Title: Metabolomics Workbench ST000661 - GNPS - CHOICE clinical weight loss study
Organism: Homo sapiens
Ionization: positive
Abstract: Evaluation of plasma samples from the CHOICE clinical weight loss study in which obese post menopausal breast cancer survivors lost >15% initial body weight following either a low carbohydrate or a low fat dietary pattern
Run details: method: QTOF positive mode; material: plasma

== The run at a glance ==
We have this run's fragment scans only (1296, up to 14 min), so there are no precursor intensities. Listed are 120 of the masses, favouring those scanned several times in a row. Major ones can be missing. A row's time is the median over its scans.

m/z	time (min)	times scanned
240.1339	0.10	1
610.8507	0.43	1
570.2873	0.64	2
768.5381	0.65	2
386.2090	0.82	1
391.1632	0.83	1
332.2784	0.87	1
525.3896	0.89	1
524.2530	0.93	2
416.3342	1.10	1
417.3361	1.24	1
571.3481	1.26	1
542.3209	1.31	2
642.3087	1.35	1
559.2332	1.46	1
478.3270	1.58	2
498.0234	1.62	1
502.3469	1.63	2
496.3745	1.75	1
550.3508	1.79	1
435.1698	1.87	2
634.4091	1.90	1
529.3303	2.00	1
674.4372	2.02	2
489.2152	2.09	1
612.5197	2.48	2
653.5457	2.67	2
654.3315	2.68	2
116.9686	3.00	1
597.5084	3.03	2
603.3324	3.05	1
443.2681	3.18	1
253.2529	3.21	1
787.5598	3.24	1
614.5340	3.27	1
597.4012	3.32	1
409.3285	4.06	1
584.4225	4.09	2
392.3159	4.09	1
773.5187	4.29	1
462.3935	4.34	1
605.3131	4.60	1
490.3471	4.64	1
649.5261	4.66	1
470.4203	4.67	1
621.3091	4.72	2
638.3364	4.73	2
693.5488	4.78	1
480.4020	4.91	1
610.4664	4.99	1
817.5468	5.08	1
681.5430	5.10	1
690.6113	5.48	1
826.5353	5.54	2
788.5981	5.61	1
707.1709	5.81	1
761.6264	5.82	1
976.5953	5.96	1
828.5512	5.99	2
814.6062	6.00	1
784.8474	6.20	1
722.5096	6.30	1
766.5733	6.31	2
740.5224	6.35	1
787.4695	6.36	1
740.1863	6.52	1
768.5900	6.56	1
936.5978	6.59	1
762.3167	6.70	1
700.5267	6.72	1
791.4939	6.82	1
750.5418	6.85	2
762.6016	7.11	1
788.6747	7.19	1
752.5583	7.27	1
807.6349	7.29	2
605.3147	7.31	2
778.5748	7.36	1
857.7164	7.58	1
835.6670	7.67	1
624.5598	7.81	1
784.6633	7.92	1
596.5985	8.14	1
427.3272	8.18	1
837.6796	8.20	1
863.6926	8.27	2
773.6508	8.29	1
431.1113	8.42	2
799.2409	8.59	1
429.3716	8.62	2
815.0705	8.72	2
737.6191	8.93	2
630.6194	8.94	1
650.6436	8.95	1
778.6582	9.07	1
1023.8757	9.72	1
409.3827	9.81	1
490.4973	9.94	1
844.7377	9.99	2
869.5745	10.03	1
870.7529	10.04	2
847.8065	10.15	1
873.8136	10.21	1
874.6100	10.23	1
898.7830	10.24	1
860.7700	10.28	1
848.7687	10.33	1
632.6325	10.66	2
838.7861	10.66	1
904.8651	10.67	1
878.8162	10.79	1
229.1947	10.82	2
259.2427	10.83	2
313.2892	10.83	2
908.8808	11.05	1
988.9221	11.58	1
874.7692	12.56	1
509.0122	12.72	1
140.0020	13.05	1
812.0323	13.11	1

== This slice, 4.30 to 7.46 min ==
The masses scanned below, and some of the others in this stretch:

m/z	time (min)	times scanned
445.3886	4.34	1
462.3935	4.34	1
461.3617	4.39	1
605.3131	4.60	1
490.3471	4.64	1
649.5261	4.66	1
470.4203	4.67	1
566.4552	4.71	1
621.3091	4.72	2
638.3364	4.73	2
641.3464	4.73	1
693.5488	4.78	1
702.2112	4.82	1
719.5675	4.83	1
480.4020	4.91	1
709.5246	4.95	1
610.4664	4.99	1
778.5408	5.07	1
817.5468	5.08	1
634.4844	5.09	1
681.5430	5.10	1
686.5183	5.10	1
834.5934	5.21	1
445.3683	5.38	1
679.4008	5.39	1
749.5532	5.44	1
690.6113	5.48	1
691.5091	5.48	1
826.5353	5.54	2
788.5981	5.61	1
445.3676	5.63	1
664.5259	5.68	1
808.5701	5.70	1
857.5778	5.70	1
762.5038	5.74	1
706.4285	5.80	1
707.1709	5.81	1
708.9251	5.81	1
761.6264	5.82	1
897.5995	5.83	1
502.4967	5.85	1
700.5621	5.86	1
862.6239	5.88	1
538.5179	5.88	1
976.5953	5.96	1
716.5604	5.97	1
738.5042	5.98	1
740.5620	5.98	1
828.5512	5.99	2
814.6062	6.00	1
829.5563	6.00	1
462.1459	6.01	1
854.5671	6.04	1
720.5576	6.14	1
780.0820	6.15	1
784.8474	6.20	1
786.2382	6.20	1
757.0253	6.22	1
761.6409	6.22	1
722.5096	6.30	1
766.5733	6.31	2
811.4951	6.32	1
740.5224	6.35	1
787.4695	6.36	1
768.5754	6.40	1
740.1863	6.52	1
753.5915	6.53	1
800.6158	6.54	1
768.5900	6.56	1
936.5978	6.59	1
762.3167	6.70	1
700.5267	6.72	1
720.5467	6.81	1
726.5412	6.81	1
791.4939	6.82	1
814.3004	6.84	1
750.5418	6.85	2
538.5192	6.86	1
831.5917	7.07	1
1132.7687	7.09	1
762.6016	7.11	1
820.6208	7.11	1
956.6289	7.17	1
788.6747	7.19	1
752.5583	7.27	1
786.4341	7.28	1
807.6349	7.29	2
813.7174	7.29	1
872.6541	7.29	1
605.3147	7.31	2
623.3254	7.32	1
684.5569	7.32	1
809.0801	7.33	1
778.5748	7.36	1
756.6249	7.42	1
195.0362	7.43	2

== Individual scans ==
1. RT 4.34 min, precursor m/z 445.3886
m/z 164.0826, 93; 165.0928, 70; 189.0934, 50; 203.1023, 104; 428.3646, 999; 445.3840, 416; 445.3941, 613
Best ion formula, uncertain: C27H49N4O+. Confidence 0.66.

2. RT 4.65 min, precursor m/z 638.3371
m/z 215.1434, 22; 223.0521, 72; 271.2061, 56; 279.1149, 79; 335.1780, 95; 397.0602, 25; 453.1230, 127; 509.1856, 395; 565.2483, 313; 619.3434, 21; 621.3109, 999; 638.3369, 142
Mass differences fit NH3 to 621.3109. Best ion formula, uncertain: C33H54NO7P2+. Confidence 0.59.
Chance of each structure for C33H50O7P2 [M+NH4]+:
- 0.39 CC(C)(C)c1ccc(OP2OCC3(CO2)COP(=O)(Oc2ccc(C(C)(C)C)cc2C(C)(C)C)OC3)c(C(C)(C)C)c1
- 0.61 other

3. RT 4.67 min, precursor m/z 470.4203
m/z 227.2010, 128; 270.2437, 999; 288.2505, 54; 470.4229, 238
Assigned product ions: 270.2437 C16H32NO2+, 227.2010 C14H27O2+. Likely formula C28H55NO4 ([M+H]+, ion C28H56NO4+). Confidence 1.00.
Chance of each structure for C28H55NO4 [M+H]+:
- 0.43 2-[dodecanoyl(2-hydroxyethyl)amino]ethyl dodecanoate, CCCCCCCCCCCC(=O)OCCN(CCO)C(=O)CCCCCCCCCCC
- 0.08 2-(2-dodecanoyloxyethylamino)ethyl dodecanoate, CCCCCCCCCCCC(=O)OCCNCCOC(=O)CCCCCCCCCCC
- 0.49 other

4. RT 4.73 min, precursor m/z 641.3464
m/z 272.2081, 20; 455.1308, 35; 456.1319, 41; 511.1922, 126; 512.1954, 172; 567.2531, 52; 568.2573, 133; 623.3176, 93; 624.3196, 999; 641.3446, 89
Mass differences fit NH3 to 624.3196. Formula candidates: C28H53N2O14+ 0.25. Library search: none.

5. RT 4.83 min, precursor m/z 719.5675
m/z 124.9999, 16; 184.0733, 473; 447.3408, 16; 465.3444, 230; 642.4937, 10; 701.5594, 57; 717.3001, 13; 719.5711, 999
Likely formula C39H79N2O7P ([M+H]+, ion C39H80N2O7P+). Confidence 0.92.

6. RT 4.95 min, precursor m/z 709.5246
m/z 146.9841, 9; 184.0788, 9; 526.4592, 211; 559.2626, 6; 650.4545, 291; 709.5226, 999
Lipid SM 33:2;O2 (C38H75N2O6P, [M+Na]+); chains and positions are not fixed. Confidence 1.00.

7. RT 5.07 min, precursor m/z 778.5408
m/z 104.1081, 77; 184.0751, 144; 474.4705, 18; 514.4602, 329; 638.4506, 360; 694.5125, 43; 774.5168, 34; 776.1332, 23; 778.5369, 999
Best ion formula, uncertain: C44H77NO8P+. This scan alone may not settle the call.

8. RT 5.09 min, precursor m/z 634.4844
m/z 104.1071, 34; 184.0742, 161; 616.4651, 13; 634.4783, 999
Peaks explained: 184.0742 C5H15NO4P+, 104.1071 C5H14NO+. Likely formula C34H68NO7P ([M+H]+, ion C34H69NO7P+). Confidence 1.00. Class: Glycerophospholipids.

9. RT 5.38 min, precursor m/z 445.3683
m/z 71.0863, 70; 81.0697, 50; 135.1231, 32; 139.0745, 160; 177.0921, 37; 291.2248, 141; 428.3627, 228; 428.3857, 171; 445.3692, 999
Best ion formula, uncertain: C29H49O3+. This scan alone may not settle the call.

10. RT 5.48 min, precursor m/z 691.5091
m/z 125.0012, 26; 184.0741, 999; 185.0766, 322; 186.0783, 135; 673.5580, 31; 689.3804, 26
Formula candidates: C36H71N2O10+ 0.13. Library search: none.

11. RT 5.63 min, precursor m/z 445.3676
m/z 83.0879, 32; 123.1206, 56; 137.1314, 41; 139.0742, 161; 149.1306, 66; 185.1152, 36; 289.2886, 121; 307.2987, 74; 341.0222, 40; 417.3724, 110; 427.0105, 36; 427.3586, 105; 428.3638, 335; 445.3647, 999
Mass differences fit H2O to 427.3586, CO to 417.3724. No formula scored well. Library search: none.

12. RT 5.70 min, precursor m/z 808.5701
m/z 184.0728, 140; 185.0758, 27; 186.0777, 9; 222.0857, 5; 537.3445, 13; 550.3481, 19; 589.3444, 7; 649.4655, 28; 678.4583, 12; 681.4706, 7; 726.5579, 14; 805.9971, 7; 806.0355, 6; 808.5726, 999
Best ion formula, uncertain: C46H81NO8P+. What was isolated is the M+2 isotope of that ion. Confidence 0.56.

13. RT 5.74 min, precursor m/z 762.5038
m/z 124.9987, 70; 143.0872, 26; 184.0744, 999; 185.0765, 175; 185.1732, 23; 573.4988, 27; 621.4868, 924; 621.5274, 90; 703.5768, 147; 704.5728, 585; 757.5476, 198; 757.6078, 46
Precursor ion composition C43H73NO8P+; no structure assigned.

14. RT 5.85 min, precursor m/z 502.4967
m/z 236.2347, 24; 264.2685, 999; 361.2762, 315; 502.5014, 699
Best ion formula, uncertain: C34H64NO+. Confidence 0.73.

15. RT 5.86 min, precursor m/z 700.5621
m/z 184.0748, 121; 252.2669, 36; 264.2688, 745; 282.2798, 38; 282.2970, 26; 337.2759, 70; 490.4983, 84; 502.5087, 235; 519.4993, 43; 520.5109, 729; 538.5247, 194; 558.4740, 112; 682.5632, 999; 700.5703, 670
Best ion formula, uncertain: C40H76NO8+. Confidence 0.88. Class: Sphingolipids. What was isolated is the M+2 isotope of that ion.

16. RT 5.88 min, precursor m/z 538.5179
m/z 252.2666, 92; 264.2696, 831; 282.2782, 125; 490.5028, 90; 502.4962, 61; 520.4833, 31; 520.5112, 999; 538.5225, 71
The fragments point to ceramide: Cer 18:1;O2/16:0, C34H67NO3, [M+H]+.

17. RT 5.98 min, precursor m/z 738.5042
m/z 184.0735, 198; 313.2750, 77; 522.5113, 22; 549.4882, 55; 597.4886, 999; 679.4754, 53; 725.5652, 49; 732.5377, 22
Ion formula C41H73NO8P+; adduct and structure open. Confidence 0.99. Class: Glycerophospholipids.

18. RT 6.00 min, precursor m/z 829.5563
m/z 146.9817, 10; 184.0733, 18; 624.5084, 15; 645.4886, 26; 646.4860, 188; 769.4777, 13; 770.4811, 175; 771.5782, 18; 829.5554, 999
Likely the lipid PC 38:6 (C46H80NO8P, [M+Na]+). What was isolated is the M+1 isotope of that ion. Confidence 0.73.

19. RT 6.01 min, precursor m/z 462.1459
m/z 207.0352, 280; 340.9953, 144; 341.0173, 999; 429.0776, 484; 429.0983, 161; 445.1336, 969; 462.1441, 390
Likely siloxane background ion. Confidence 0.95.

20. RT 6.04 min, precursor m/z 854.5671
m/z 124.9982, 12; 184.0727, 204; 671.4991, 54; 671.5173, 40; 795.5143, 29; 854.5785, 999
Level 3: PC 42:10 | C50H80NO8P | [M+H]+.

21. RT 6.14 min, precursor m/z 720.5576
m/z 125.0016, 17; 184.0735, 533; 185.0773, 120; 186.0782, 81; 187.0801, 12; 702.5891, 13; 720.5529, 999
Lipid PC 31:0 (C39H78NO8P, [M+H]+); chains and positions are not fixed. Confidence 0.96.

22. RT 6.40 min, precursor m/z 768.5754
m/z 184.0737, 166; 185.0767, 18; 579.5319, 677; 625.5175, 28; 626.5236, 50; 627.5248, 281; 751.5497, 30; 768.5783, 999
Peaks explained: 751.5497 C40H80O10P+, 184.0737 C5H15NO4P+. Level 4: C40H83NO10P+.

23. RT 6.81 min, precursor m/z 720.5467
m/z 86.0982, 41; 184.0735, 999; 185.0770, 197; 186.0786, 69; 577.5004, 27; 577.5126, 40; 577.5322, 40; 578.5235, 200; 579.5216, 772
Best ion formula, uncertain: C39H77NO8P+. What was isolated is the M+2 isotope of that ion. Confidence 0.77.

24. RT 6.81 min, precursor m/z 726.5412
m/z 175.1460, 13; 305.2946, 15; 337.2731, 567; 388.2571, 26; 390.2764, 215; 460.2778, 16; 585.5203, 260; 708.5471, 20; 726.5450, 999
Likely formula C41H76NO7P ([M+H]+, ion C41H77NO7P+). Confidence 0.90. Class: Glycerophospholipids. This scan alone may not settle the call.

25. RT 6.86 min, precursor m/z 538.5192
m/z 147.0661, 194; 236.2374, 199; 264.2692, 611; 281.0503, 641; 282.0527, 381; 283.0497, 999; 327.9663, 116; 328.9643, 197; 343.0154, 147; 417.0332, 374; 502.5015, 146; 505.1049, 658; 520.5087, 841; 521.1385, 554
[M+H]+ of Cer 34:1;O2, C34H67NO3 (rule-based lipid annotation).

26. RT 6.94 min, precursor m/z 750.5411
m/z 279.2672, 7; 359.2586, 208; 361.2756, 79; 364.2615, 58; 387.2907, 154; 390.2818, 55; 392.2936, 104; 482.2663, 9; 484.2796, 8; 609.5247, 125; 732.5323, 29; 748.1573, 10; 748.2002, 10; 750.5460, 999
Lipid PE O-38:6 (C43H76NO7P, [M+H]+); chains and positions are not fixed. Confidence 0.98.

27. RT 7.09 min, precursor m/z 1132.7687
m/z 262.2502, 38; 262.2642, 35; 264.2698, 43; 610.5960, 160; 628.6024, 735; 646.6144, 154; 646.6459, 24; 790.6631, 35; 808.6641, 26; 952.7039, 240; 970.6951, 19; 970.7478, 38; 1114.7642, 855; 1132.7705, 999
Mass differences fit H2O to 1114.7642, C6H12O6 to 952.7039. Fragment formulas: 1114.7642 C60H108NO17+, 646.6144 C42H80NO3+, 628.6024 C42H78NO2+. Likely formula C60H109NO18 ([M+H]+, ion C60H110NO18+). Confidence 0.88. Class: Sphingolipids.
Chance of each structure for C60H109NO18 [M+H]+:
- 0.16 CCCCCCCCCC=CCCC=CC(O)C(COC1OC(CO)C(OC2OC(CO)C(OC3OC(CO)C(O)C(O)C3O)C(O)C2O)C(O)C1O)NC(=O)CCCCCCCCCCCC=CCCCCCCCCCC
- 0.07 CCC=CCCC=CCCC=CC(O)C(COC1OC(CO)C(OC2OC(CO)C(OC3OC(CO)C(O)C(O)C3O)C(O)C2O)C(O)C1O)NC(=O)CCCCCCCCCCCCCCCCCCCCCCCCCC
- 0.05 CC=CCCC=CCCC=CC(O)C(COC1OC(CO)C(OC2OC(CO)C(OC3OC(CO)C(O)C(O)C3O)C(O)C2O)C(O)C1O)NC(=O)CCCCCCCCCCCCCCCCCCCCCCCCCCC
- 0.72 other

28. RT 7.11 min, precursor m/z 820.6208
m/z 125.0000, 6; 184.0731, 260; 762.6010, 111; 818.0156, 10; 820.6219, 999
Likely formula C48H86NO7P ([M+H]+, ion C48H87NO7P+). Confidence 0.94. Class: Glycerophospholipids.

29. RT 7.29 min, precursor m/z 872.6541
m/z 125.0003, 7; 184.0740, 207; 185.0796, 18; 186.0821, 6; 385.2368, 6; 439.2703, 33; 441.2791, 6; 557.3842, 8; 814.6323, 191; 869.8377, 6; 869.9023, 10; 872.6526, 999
Level 3: PC O-44:8 | C52H90NO7P | [M+H]+.

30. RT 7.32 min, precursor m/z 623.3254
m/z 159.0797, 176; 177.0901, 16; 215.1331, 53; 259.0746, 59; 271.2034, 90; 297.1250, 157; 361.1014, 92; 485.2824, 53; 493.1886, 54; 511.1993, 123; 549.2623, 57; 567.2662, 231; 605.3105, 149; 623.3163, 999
Mass differences fit C4H8 to 567.2662. No formula scored well. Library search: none.

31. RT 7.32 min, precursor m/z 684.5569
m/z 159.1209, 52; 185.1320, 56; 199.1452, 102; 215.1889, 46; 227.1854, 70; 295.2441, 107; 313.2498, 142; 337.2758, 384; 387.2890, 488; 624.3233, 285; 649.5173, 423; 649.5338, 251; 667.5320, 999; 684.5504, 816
Level 4: C43H74NO5+.

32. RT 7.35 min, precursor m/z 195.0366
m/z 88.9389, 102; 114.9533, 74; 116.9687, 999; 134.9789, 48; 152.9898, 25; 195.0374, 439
Likely inorganic or metal-containing ion. Confidence 0.80.

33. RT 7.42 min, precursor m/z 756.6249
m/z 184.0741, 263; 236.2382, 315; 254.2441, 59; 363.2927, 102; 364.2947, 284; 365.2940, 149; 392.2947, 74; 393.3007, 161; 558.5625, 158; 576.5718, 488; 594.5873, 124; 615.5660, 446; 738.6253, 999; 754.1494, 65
Best ion formula, uncertain: C44H87NO6P+. Another ion of the same compound would help confirm this. Confidence 0.69.

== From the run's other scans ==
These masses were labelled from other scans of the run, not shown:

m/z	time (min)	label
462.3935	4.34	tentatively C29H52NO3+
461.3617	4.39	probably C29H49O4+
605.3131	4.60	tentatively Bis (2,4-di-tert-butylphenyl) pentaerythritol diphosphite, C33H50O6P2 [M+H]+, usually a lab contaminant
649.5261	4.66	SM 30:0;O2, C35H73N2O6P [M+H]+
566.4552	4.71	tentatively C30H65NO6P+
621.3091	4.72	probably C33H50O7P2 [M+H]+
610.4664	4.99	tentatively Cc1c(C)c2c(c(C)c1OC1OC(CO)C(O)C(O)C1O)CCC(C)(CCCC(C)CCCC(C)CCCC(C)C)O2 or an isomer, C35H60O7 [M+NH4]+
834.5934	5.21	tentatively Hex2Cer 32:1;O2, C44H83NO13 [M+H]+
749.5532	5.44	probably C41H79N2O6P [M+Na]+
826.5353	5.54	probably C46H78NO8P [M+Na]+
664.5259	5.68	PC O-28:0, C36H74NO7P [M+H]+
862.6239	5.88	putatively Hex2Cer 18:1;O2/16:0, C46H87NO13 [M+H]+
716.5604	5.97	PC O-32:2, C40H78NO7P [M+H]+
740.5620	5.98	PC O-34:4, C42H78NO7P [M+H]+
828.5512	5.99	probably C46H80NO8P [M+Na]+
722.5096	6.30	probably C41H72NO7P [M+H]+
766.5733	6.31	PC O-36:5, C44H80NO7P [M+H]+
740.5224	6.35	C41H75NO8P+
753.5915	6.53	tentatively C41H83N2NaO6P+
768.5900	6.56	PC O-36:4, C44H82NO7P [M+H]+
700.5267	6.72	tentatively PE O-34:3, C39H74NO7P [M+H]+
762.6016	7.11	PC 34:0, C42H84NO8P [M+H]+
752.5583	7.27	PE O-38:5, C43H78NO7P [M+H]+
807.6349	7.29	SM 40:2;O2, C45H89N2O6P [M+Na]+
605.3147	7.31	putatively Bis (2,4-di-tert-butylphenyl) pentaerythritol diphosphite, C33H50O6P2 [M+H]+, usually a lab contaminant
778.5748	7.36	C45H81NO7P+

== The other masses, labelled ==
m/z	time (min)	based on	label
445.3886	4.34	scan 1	tentatively C27H49N4O+
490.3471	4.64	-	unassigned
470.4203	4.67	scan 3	probably C28H55NO4 [M+H]+
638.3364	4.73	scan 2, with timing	probably [M+NH4]+ of the molecule that gives 621.3091 (C33H50O7P2)
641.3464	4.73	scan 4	unassigned
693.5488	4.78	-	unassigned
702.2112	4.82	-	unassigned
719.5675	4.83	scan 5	probably C39H79N2O7P [M+H]+
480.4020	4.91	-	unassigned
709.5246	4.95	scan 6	SM 33:2;O2, C38H75N2O6P [M+Na]+
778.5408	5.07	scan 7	tentatively C44H77NO8P+
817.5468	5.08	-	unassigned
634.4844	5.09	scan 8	probably C34H68NO7P [M+H]+
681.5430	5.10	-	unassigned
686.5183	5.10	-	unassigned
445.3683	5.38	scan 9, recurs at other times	tentatively C29H49O3+ (perhaps background, or a peak's tail)
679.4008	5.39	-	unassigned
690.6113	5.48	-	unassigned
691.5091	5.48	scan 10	unassigned
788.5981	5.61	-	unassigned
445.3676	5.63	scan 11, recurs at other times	unassigned (perhaps background, or a peak's tail)
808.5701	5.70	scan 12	perhaps an isotope peak of C46H81NO8P+
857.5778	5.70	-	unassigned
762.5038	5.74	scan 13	C43H73NO8P+
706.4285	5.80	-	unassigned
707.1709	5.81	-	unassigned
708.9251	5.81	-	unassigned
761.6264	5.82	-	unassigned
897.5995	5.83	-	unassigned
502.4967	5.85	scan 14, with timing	probably [M+H-2H2O]+ of the molecule that gives 538.5179 (Cer 18:1;O2/16:0)
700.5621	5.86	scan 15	perhaps an isotope peak of C40H76NO8+
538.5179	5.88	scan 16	Cer 18:1;O2/16:0, C34H67NO3 [M+H]+
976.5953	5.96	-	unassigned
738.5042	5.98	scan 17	C41H73NO8P+
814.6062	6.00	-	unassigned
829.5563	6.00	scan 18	perhaps an isotope peak of C46H80NNaO8P+
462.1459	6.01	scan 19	probably a siloxane background ion
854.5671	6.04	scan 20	PC 42:10, C50H80NO8P [M+H]+
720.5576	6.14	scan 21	PC 31:0, C39H78NO8P [M+H]+
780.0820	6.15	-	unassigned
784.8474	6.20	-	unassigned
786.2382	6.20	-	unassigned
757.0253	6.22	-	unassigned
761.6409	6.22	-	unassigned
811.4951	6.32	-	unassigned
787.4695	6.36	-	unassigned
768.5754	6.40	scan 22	C40H83NO10P+
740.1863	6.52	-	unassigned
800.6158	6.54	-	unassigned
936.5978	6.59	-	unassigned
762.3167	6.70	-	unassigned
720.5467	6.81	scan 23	perhaps an isotope peak of C39H77NO8P+
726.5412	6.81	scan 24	probably C41H76NO7P [M+H]+
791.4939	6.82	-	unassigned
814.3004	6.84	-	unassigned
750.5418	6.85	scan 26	PE O-38:6, C43H76NO7P [M+H]+
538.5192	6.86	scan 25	Cer 34:1;O2, C34H67NO3 [M+H]+
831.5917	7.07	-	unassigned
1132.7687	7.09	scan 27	probably C60H109NO18 [M+H]+
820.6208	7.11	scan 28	probably C48H86NO7P [M+H]+
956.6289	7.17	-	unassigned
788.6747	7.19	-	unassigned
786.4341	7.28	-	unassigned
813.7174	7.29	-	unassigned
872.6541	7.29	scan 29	PC O-44:8, C52H90NO7P [M+H]+
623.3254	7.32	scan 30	unassigned
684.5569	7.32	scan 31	C43H74NO5+
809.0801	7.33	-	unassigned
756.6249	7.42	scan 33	tentatively C44H87NO6P+
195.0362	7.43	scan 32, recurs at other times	probably an inorganic or metal-containing ion (perhaps background, or a peak's tail)

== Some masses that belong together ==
- At 4.72 min, 2 masses probably come from one molecule, C33H50O7P2: 621.3091 [M+H]+ and 638.3364 [M+NH4]+.
- At 5.88 min, 2 masses probably come from one molecule, Cer 18:1;O2/16:0 (C34H67NO3): 538.5179 [M+H]+ and 502.4967 [M+H-2H2O]+.